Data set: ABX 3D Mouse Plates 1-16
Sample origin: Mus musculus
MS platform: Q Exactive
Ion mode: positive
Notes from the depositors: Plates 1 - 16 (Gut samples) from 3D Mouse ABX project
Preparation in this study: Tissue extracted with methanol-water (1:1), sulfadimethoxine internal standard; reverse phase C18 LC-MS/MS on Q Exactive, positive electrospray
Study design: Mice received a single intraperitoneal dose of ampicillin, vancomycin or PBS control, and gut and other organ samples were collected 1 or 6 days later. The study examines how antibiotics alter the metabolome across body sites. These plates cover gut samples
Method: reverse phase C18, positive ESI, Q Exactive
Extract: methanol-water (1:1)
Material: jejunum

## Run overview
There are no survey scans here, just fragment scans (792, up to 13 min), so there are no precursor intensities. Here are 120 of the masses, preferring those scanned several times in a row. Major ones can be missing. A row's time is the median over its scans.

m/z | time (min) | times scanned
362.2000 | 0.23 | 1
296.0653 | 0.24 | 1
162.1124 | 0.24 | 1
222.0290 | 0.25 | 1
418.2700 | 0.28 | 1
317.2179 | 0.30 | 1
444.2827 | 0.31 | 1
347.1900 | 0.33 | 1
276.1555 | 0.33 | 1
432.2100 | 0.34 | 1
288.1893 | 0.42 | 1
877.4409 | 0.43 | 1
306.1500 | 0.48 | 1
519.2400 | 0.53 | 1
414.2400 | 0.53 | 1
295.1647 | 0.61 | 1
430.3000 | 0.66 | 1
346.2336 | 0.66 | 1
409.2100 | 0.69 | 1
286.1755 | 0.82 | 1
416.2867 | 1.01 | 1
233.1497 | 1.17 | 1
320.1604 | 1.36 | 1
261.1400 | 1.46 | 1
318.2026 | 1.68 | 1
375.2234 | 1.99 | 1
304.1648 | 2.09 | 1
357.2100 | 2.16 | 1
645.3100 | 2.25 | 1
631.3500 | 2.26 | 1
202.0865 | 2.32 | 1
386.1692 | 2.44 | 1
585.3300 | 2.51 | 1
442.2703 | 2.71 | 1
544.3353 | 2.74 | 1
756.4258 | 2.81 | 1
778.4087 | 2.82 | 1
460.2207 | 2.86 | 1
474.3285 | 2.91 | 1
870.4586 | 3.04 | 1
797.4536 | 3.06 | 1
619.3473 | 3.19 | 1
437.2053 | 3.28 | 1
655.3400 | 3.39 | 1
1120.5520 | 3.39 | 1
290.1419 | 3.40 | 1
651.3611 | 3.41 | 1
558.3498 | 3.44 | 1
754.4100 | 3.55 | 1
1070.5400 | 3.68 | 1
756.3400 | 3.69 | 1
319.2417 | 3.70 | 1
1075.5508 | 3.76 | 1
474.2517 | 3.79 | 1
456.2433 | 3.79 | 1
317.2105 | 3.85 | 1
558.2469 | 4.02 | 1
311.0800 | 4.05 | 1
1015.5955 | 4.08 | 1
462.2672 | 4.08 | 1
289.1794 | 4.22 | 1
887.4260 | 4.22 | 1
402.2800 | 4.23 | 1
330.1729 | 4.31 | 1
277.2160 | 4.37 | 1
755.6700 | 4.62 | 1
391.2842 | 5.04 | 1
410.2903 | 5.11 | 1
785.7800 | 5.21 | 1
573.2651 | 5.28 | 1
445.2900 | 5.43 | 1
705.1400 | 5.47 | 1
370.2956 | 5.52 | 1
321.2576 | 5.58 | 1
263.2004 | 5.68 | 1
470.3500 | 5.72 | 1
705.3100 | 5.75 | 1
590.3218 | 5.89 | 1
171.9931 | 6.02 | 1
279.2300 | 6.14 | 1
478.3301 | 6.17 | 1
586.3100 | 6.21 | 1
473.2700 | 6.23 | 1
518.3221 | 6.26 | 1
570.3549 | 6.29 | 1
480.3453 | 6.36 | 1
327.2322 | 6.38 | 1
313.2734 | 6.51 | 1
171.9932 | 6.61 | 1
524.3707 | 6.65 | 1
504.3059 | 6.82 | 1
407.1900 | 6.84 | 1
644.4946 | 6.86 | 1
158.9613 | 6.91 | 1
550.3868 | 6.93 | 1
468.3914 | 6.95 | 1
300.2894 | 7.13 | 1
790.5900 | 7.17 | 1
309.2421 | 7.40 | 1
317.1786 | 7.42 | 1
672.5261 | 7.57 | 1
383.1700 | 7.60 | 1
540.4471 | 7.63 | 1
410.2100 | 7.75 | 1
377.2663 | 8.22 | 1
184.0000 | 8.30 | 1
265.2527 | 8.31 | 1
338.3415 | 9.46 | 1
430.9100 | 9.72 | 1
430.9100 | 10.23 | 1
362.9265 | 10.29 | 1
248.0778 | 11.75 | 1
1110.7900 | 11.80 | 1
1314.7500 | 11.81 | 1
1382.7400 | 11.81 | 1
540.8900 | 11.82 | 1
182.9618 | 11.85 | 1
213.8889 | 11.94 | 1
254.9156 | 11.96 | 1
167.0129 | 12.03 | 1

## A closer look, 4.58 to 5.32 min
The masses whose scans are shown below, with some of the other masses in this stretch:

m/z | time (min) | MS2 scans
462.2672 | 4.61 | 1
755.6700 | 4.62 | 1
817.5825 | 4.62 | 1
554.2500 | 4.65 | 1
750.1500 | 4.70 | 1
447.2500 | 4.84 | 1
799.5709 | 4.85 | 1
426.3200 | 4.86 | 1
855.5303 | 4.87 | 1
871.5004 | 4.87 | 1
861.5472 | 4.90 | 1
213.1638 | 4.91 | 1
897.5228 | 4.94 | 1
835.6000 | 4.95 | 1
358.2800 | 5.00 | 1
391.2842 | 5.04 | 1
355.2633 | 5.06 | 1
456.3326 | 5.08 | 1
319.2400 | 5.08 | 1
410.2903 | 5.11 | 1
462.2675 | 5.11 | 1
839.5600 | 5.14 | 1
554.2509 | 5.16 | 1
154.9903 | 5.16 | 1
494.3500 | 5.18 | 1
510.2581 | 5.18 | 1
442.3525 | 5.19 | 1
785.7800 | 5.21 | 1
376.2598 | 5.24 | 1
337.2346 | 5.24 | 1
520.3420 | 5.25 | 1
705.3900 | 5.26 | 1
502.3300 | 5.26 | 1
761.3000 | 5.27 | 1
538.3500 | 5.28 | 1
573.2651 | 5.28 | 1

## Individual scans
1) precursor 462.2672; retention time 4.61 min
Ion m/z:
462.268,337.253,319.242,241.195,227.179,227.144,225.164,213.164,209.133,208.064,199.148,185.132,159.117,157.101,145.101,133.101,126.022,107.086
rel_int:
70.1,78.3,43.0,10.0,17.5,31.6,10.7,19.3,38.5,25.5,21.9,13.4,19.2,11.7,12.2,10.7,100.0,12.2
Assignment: Tentative composition C26H40NO4S+.
Annotated peaks: 462.268 C26H40NO4S+ precursor; 337.253 C24H33O+; 319.242 C24H31+; 241.195 C18H25+; 227.179 C17H23+; 227.144 C16H19O+; 225.164 C17H21+; 213.164 C16H21+; 209.133 C16H17+; 208.064 C7H14NO4S+; 199.148 C15H19+; 185.132 C14H17+; 159.117 C12H15+; 157.101 C12H13+; 145.101 C11H13+; 133.101 C10H13+; 126.022 C2H8NO3S+; 107.086 C8H11+

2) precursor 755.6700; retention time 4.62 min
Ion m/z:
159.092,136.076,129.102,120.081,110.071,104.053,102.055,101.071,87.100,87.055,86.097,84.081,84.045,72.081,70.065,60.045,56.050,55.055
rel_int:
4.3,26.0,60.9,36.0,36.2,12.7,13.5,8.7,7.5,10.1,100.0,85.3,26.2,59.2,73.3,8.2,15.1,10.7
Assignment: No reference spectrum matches. No formula scored well. Small ions: 136.076 C8H10NO+, 129.102 C6H13N2O+, 120.081 C8H10N+, 110.071 C5H8N3+, 102.055 C4H8NO2+, 101.071 C4H9N2O+, 87.055 C3H7N2O+, 86.097 C5H12N+, 84.081 C5H10N+, 84.045 C4H6NO+, 72.081 C4H10N+, 70.065 C4H8N+, 60.045 C2H6NO+, 56.050 C3H6N+, 55.055 C4H7+. Commonly read as 136.076 (tyrosine immonium), 120.081 (phenylalanine immonium), 110.071 (histidine immonium), though other structures fit.

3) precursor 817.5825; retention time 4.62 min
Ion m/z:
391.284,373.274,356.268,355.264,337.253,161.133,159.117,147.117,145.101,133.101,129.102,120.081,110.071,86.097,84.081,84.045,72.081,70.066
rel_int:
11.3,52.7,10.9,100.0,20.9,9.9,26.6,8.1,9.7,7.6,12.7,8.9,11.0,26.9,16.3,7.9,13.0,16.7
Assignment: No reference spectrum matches. No formula scored well. Small ions: 161.133 C12H17+, 159.117 C12H15+, 147.117 C11H15+, 145.101 C11H13+, 133.101 C10H13+, 129.102 C6H13N2O+, 120.081 C8H10N+, 110.071 C5H8N3+, 86.097 C5H12N+, 84.081 C5H10N+, 84.045 C4H6NO+, 72.081 C4H10N+, 70.066 C4H8N+. Commonly read as 86.097 (leucine or isoleucine immonium), 84.081 (lysine or pipecolate immonium), 70.066 (proline immonium), though other structures fit.

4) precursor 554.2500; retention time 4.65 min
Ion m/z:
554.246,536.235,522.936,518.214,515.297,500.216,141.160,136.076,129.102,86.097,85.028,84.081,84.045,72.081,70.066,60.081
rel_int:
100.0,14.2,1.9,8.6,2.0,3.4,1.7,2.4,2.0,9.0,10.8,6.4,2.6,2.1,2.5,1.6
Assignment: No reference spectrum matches. No formula scored well. Small ions: 136.076 C8H10NO+, 86.097 C5H12N+, 85.028 C4H5O2+, 84.081 C5H10N+, 84.045 C4H6NO+, 72.081 C4H10N+, 70.066 C4H8N+, 60.081 C3H10N+. Commonly read as 136.076 (tyrosine immonium), 86.097 (leucine or isoleucine immonium), 85.028 (the acylcarnitine marker), though other structures fit.

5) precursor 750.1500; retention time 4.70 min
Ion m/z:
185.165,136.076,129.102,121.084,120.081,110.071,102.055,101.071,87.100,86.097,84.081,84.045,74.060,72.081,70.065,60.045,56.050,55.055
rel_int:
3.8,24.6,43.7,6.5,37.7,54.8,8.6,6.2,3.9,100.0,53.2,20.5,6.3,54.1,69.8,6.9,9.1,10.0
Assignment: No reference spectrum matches. No formula scored well. Small ions: 136.076 C8H10NO+, 129.102 C6H13N2O+, 120.081 C8H10N+, 110.071 C5H8N3+, 102.055 C4H8NO2+, 101.071 C4H9N2O+, 86.097 C5H12N+, 84.081 C5H10N+, 84.045 C4H6NO+, 74.060 C3H8NO+, 72.081 C4H10N+, 70.065 C4H8N+, 60.045 C2H6NO+, 56.050 C3H6N+, 55.055 C4H7+. Commonly read as 136.076 (tyrosine immonium), 120.081 (phenylalanine immonium), 110.071 (histidine immonium), though other structures fit.

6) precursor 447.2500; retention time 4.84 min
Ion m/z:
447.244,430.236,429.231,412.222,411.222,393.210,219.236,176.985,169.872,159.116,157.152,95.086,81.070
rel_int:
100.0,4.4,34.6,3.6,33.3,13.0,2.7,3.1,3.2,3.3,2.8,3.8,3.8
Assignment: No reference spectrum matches. No formula scored well. Small ions: 159.116 C12H15+, 95.086 C7H11+, 81.070 C6H9+.

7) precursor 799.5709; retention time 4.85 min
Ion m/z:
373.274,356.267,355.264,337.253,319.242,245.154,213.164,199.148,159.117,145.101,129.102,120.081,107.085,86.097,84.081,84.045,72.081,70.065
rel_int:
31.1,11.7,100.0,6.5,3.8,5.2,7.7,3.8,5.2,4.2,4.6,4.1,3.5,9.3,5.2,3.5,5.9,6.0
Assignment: Tentative composition C48H79O9+. Another ion of the same compound would help confirm this.
Annotated peaks: 373.274 C24H37O3+; 355.264 C24H35O2+; 337.253 C24H33O+; 245.154 C16H21O2+; 213.164 C16H21+; 159.117 C12H15+; 145.101 C11H13+

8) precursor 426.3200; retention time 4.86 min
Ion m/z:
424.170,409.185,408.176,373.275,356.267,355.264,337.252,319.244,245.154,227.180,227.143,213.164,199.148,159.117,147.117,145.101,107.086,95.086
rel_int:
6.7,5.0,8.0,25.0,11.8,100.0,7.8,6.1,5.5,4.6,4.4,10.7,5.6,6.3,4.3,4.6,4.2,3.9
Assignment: Formula C24H40O5, ion [M+NH4]+. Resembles cholic acid (CC(CCC(=O)O)C1CCC2C3C(O)CC4CC(O)CCC4(C)C3CC(O)C12C) but not peak for peak; possibly an isomer. Compound class: Lipids and lipid-like molecules > Steroids and steroid derivatives.
Annotated peaks: 373.275 C24H37O3+ (loss of 2 H2O + NH3); 355.264 C24H35O2+; 337.252 C24H33O+; 227.180 C17H23+; 227.143 C16H19O+; 213.164 C16H21+; 199.148 C15H19+; 159.117 C12H15+; 147.117 C11H15+; 145.101 C11H13+; 107.086 C8H11+; 95.086 C7H11+

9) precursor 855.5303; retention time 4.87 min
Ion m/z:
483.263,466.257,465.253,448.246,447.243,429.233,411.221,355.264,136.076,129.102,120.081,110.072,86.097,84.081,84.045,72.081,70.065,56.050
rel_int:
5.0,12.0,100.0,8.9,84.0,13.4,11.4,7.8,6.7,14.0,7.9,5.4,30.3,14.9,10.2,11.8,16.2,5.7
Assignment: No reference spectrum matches. No formula scored well. Small ions: 136.076 C8H10NO+, 129.102 C6H13N2O+, 120.081 C8H10N+, 110.072 C5H8N3+, 86.097 C5H12N+, 84.081 C5H10N+, 84.045 C4H6NO+, 72.081 C4H10N+, 70.065 C4H8N+, 56.050 C3H6N+. Commonly read as 86.097 (leucine or isoleucine immonium), 70.065 (proline immonium), though other structures fit.

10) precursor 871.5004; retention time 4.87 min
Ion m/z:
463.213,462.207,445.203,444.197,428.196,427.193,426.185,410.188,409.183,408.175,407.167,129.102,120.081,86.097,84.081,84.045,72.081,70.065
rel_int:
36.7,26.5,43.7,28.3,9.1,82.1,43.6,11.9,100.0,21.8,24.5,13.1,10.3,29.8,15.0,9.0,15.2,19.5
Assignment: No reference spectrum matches. No formula scored well. Small ions: 129.102 C6H13N2O+, 120.081 C8H10N+, 86.097 C5H12N+, 84.081 C5H10N+, 84.045 C4H6NO+, 72.081 C4H10N+, 70.065 C4H8N+. Commonly read as 86.097 (leucine or isoleucine immonium), 84.081 (lysine or pipecolate immonium), 70.065 (proline immonium), though other structures fit.

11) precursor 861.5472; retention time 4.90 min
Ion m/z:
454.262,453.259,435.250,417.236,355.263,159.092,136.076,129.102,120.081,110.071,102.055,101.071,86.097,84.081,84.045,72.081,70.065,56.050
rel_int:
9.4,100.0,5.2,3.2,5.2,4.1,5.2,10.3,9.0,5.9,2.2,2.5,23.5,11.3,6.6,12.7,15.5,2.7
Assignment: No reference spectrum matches. No formula scored well. Small ions: 129.102 C6H13N2O+, 120.081 C8H10N+, 110.071 C5H8N3+, 86.097 C5H12N+, 84.081 C5H10N+, 84.045 C4H6NO+, 72.081 C4H10N+, 70.065 C4H8N+. Commonly read as 86.097 (leucine or isoleucine immonium), 70.065 (proline immonium), though other structures fit.

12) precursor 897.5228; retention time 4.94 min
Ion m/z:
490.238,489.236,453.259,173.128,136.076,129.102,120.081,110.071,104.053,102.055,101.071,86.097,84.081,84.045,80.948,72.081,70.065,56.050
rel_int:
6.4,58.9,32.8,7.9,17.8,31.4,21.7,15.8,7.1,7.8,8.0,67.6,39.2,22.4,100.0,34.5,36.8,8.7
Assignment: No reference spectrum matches. No formula scored well. Small ions: 129.102 C6H13N2O+, 120.081 C8H10N+, 110.071 C5H8N3+, 102.055 C4H8NO2+, 101.071 C4H9N2O+, 86.097 C5H12N+, 84.081 C5H10N+, 84.045 C4H6NO+, 72.081 C4H10N+, 70.065 C4H8N+, 56.050 C3H6N+. Commonly read as 120.081 (phenylalanine immonium), 110.071 (histidine immonium), 86.097 (leucine or isoleucine immonium), though other structures fit.

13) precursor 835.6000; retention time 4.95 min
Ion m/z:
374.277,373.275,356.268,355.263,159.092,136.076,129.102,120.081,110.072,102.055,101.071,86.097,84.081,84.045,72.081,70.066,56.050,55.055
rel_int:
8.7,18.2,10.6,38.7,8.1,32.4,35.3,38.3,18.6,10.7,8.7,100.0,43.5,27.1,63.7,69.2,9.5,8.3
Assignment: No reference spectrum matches. No formula scored well. Small ions: 159.092 C10H11N2+, 136.076 C8H10NO+, 129.102 C6H13N2O+, 120.081 C8H10N+, 110.072 C5H8N3+, 102.055 C4H8NO2+, 101.071 C4H9N2O+, 86.097 C5H12N+, 84.081 C5H10N+, 84.045 C4H6NO+, 72.081 C4H10N+, 70.066 C4H8N+, 56.050 C3H6N+, 55.055 C4H7+. Commonly read as 136.076 (tyrosine immonium), 120.081 (phenylalanine immonium), 110.072 (histidine immonium), though other structures fit.

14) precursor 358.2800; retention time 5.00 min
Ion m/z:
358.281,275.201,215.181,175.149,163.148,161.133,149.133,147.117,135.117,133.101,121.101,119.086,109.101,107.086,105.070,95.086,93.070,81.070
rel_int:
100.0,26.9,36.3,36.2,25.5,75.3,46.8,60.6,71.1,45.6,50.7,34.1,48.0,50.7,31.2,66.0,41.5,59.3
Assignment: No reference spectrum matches. No formula scored well. Small ions: 149.133 C11H17+, 147.117 C11H15+, 135.117 C10H15+, 133.101 C10H13+, 121.101 C9H13+, 119.086 C9H11+, 109.101 C8H13+, 107.086 C8H11+, 105.070 C8H9+, 95.086 C7H11+, 93.070 C7H9+, 81.070 C6H9+.

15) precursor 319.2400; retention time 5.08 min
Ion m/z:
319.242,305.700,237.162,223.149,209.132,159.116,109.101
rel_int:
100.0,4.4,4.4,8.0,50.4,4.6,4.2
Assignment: Tentative composition C24H31+.
Annotated peaks: 319.242 C24H31+ precursor; 223.149 C17H19+ (loss of C7H12); 209.132 C16H17+; 109.101 C8H13+

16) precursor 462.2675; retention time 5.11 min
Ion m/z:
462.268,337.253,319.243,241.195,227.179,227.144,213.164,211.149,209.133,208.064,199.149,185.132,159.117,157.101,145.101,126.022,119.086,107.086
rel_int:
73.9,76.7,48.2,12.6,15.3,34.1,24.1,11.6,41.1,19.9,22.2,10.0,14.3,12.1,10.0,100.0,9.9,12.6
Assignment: Tentative composition C26H40NO4S+.
Annotated peaks: 462.268 C26H40NO4S+ precursor; 337.253 C24H33O+; 319.243 C24H31+; 241.195 C18H25+; 227.179 C17H23+; 227.144 C16H19O+; 213.164 C16H21+; 211.149 C16H19+; 209.133 C16H17+; 208.064 C7H14NO4S+; 199.149 C15H19+; 185.132 C14H17+; 159.117 C12H15+; 157.101 C12H13+; 145.101 C11H13+; 126.022 C2H8NO3S+; 119.086 C9H11+; 107.086 C8H11+

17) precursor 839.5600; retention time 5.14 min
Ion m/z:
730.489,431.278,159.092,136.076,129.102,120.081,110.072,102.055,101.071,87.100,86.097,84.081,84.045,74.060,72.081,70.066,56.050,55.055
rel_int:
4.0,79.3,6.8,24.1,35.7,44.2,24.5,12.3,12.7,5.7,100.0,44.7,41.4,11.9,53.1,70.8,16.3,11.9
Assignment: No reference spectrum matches. No formula scored well. Small ions: 159.092 C10H11N2+, 136.076 C8H10NO+, 129.102 C6H13N2O+, 120.081 C8H10N+, 110.072 C5H8N3+, 102.055 C4H8NO2+, 101.071 C4H9N2O+, 86.097 C5H12N+, 84.081 C5H10N+, 84.045 C4H6NO+, 74.060 C3H8NO+, 72.081 C4H10N+, 70.066 C4H8N+, 56.050 C3H6N+, 55.055 C4H7+. Commonly read as 136.076 (tyrosine immonium), 120.081 (phenylalanine immonium), 110.072 (histidine immonium), though other structures fit.

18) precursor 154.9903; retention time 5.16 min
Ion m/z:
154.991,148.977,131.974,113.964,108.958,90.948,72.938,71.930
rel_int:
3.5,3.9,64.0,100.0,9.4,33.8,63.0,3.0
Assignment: Likely inorganic or metal-containing ion.

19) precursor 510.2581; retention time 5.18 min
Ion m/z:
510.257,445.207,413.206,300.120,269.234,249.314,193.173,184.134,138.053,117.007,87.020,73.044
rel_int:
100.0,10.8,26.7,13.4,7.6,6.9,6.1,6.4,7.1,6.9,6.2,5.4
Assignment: Likely formula C26H37N3O6 ([M+Na]+, ion C26H37N3NaO6+). This scan alone may not settle the call.
Annotated peaks: 510.257 C26H37N3NaO6+ precursor; 184.134 C10H18NO2+; 138.053 C5H9NNaO2+; 117.007 C4H2N2NaO+

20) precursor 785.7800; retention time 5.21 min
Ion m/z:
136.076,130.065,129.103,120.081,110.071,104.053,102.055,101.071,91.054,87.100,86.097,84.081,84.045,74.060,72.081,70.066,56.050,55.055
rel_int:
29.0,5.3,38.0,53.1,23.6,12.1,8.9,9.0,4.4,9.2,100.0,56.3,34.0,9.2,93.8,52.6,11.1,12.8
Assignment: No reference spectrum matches. No formula scored well. Small ions: 136.076 C8H10NO+, 130.065 C9H8N+, 129.103 C6H13N2O+, 120.081 C8H10N+, 110.071 C5H8N3+, 102.055 C4H8NO2+, 101.071 C4H9N2O+, 86.097 C5H12N+, 84.081 C5H10N+, 84.045 C4H6NO+, 74.060 C3H8NO+, 72.081 C4H10N+, 70.066 C4H8N+, 56.050 C3H6N+, 55.055 C4H7+. Commonly read as 136.076 (tyrosine immonium), 120.081 (phenylalanine immonium), 110.071 (histidine immonium), though other structures fit.

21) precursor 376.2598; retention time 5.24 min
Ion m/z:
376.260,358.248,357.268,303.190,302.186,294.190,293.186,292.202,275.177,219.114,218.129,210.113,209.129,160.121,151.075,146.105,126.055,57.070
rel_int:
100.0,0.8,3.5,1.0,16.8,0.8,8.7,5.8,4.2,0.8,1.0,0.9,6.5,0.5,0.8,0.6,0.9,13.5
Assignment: Likely CC(C)(C)C(=O)Nc1cc(NC(=O)C(C)(C)C)cc(NC(=O)C(C)(C)C)c1 (C21H33N3O3, [M+H]+).
Annotated peaks: 376.260 C21H34N3O3+ precursor; 358.248 C21H32N3O2+ (loss of H2O); 302.186 C17H24N3O2+ (loss of C4H10O); 293.186 C16H25N2O3+ (loss of C5H9N); 292.202 C16H26N3O2+ (loss of C5H8O); 275.177 C16H23N2O2+; 219.114 C12H15N2O2+; 218.129 C12H16N3O+; 210.113 C11H16NO3+; 209.129 C11H17N2O2+; 151.075 C9H11O2+; 126.055 C6H8NO2+; 57.070 C4H9+
Ranked candidates for C21H33N3O3 [M+H]+: CC(C)(C)C(=O)Nc1cc(NC(=O)C(C)(C)C)cc(NC(=O)C(C)(C)C)c1: 0.75; something else: 0.25

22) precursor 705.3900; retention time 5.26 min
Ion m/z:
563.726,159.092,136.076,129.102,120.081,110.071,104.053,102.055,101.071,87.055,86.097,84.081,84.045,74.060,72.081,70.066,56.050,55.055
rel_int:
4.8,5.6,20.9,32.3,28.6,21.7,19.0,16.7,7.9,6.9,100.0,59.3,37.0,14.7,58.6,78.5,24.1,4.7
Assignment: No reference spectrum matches. No formula scored well. Small ions: 159.092 C10H11N2+, 136.076 C8H10NO+, 129.102 C6H13N2O+, 120.081 C8H10N+, 110.071 C5H8N3+, 102.055 C4H8NO2+, 101.071 C4H9N2O+, 87.055 C3H7N2O+, 86.097 C5H12N+, 84.081 C5H10N+, 84.045 C4H6NO+, 74.060 C3H8NO+, 72.081 C4H10N+, 70.066 C4H8N+, 56.050 C3H6N+. Commonly read as 136.076 (tyrosine immonium), 120.081 (phenylalanine immonium), 110.071 (histidine immonium), though other structures fit.

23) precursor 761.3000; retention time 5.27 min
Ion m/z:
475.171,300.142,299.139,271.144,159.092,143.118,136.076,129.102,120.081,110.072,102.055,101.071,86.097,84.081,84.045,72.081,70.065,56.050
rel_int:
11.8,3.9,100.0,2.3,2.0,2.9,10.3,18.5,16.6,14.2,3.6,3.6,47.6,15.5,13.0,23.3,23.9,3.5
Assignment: Tentative composition C39H45N4O12+.
Annotated peaks: 475.171 C23H27N2O9+; 299.139 C17H19N2O3+; 136.076 C8H10NO+; 129.102 C6H13N2O+; 120.081 C8H10N+; 110.072 C5H8N3+; 86.097 C5H12N+; 84.081 C5H10N+; 84.045 C4H6NO+; 72.081 C4H10N+; 70.065 C4H8N+

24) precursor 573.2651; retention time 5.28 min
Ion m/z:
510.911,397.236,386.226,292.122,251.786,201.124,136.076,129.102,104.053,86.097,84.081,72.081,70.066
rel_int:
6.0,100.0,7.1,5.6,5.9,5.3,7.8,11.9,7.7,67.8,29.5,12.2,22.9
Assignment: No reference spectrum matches. Candidate ion formulas, none certain: C26H41N2O12+, score 0.26. Small ions: 136.076 C8H10NO+, 86.097 C5H12N+, 84.081 C5H10N+, 72.081 C4H10N+, 70.066 C4H8N+. Commonly read as 86.097 (leucine or isoleucine immonium), 84.081 (lysine or pipecolate immonium), 70.066 (proline immonium), though other structures fit.

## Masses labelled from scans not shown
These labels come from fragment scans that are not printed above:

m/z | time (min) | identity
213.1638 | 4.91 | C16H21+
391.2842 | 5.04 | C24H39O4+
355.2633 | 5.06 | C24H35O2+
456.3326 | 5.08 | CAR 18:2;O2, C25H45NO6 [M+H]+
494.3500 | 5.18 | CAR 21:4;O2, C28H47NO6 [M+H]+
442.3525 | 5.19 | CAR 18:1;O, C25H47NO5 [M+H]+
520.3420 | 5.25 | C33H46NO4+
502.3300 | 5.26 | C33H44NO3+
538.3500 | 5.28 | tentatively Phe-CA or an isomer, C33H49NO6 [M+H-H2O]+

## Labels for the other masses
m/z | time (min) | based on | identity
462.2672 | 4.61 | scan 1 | tentatively C26H40NO4S+
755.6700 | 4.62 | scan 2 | unlabelled
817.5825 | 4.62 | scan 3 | unlabelled
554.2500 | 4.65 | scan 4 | unlabelled
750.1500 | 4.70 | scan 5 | unlabelled
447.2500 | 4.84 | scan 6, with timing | probably [M+K]+ of the molecule that gives 426.3200 (tentatively cholic acid or an isomer)
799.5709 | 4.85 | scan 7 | tentatively C48H79O9+
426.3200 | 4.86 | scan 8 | tentatively cholic acid or an isomer, C24H40O5 [M+NH4]+
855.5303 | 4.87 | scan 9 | unlabelled
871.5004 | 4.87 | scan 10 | unlabelled
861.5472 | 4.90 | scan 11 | unlabelled
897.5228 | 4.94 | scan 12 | unlabelled
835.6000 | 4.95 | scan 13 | unlabelled
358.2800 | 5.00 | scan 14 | unlabelled
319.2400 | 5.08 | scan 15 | tentatively C24H31+
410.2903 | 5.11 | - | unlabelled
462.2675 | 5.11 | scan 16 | tentatively C26H40NO4S+
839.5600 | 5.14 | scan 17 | unlabelled
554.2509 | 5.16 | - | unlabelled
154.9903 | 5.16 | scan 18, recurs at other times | probably an inorganic or metal-containing ion (perhaps background, or a peak's tail)
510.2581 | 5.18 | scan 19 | probably C26H37N3O6 [M+Na]+
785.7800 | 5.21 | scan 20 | unlabelled
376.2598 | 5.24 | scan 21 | likely CC(C)(C)C(=O)Nc1cc(NC(=O)C(C)(C)C)cc(NC(=O)C(C)(C)C)c1, C21H33N3O3 [M+H]+, usually a lab contaminant
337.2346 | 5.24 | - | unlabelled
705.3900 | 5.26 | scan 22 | unlabelled
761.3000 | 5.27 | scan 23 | tentatively C39H45N4O12+
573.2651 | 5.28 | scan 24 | unlabelled

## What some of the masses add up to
- At 4.86 min, 2 masses probably come from one molecule, tentatively cholic acid or an isomer (C24H40O5): 426.3200 [M+NH4]+ and 447.2500 [M+K]+.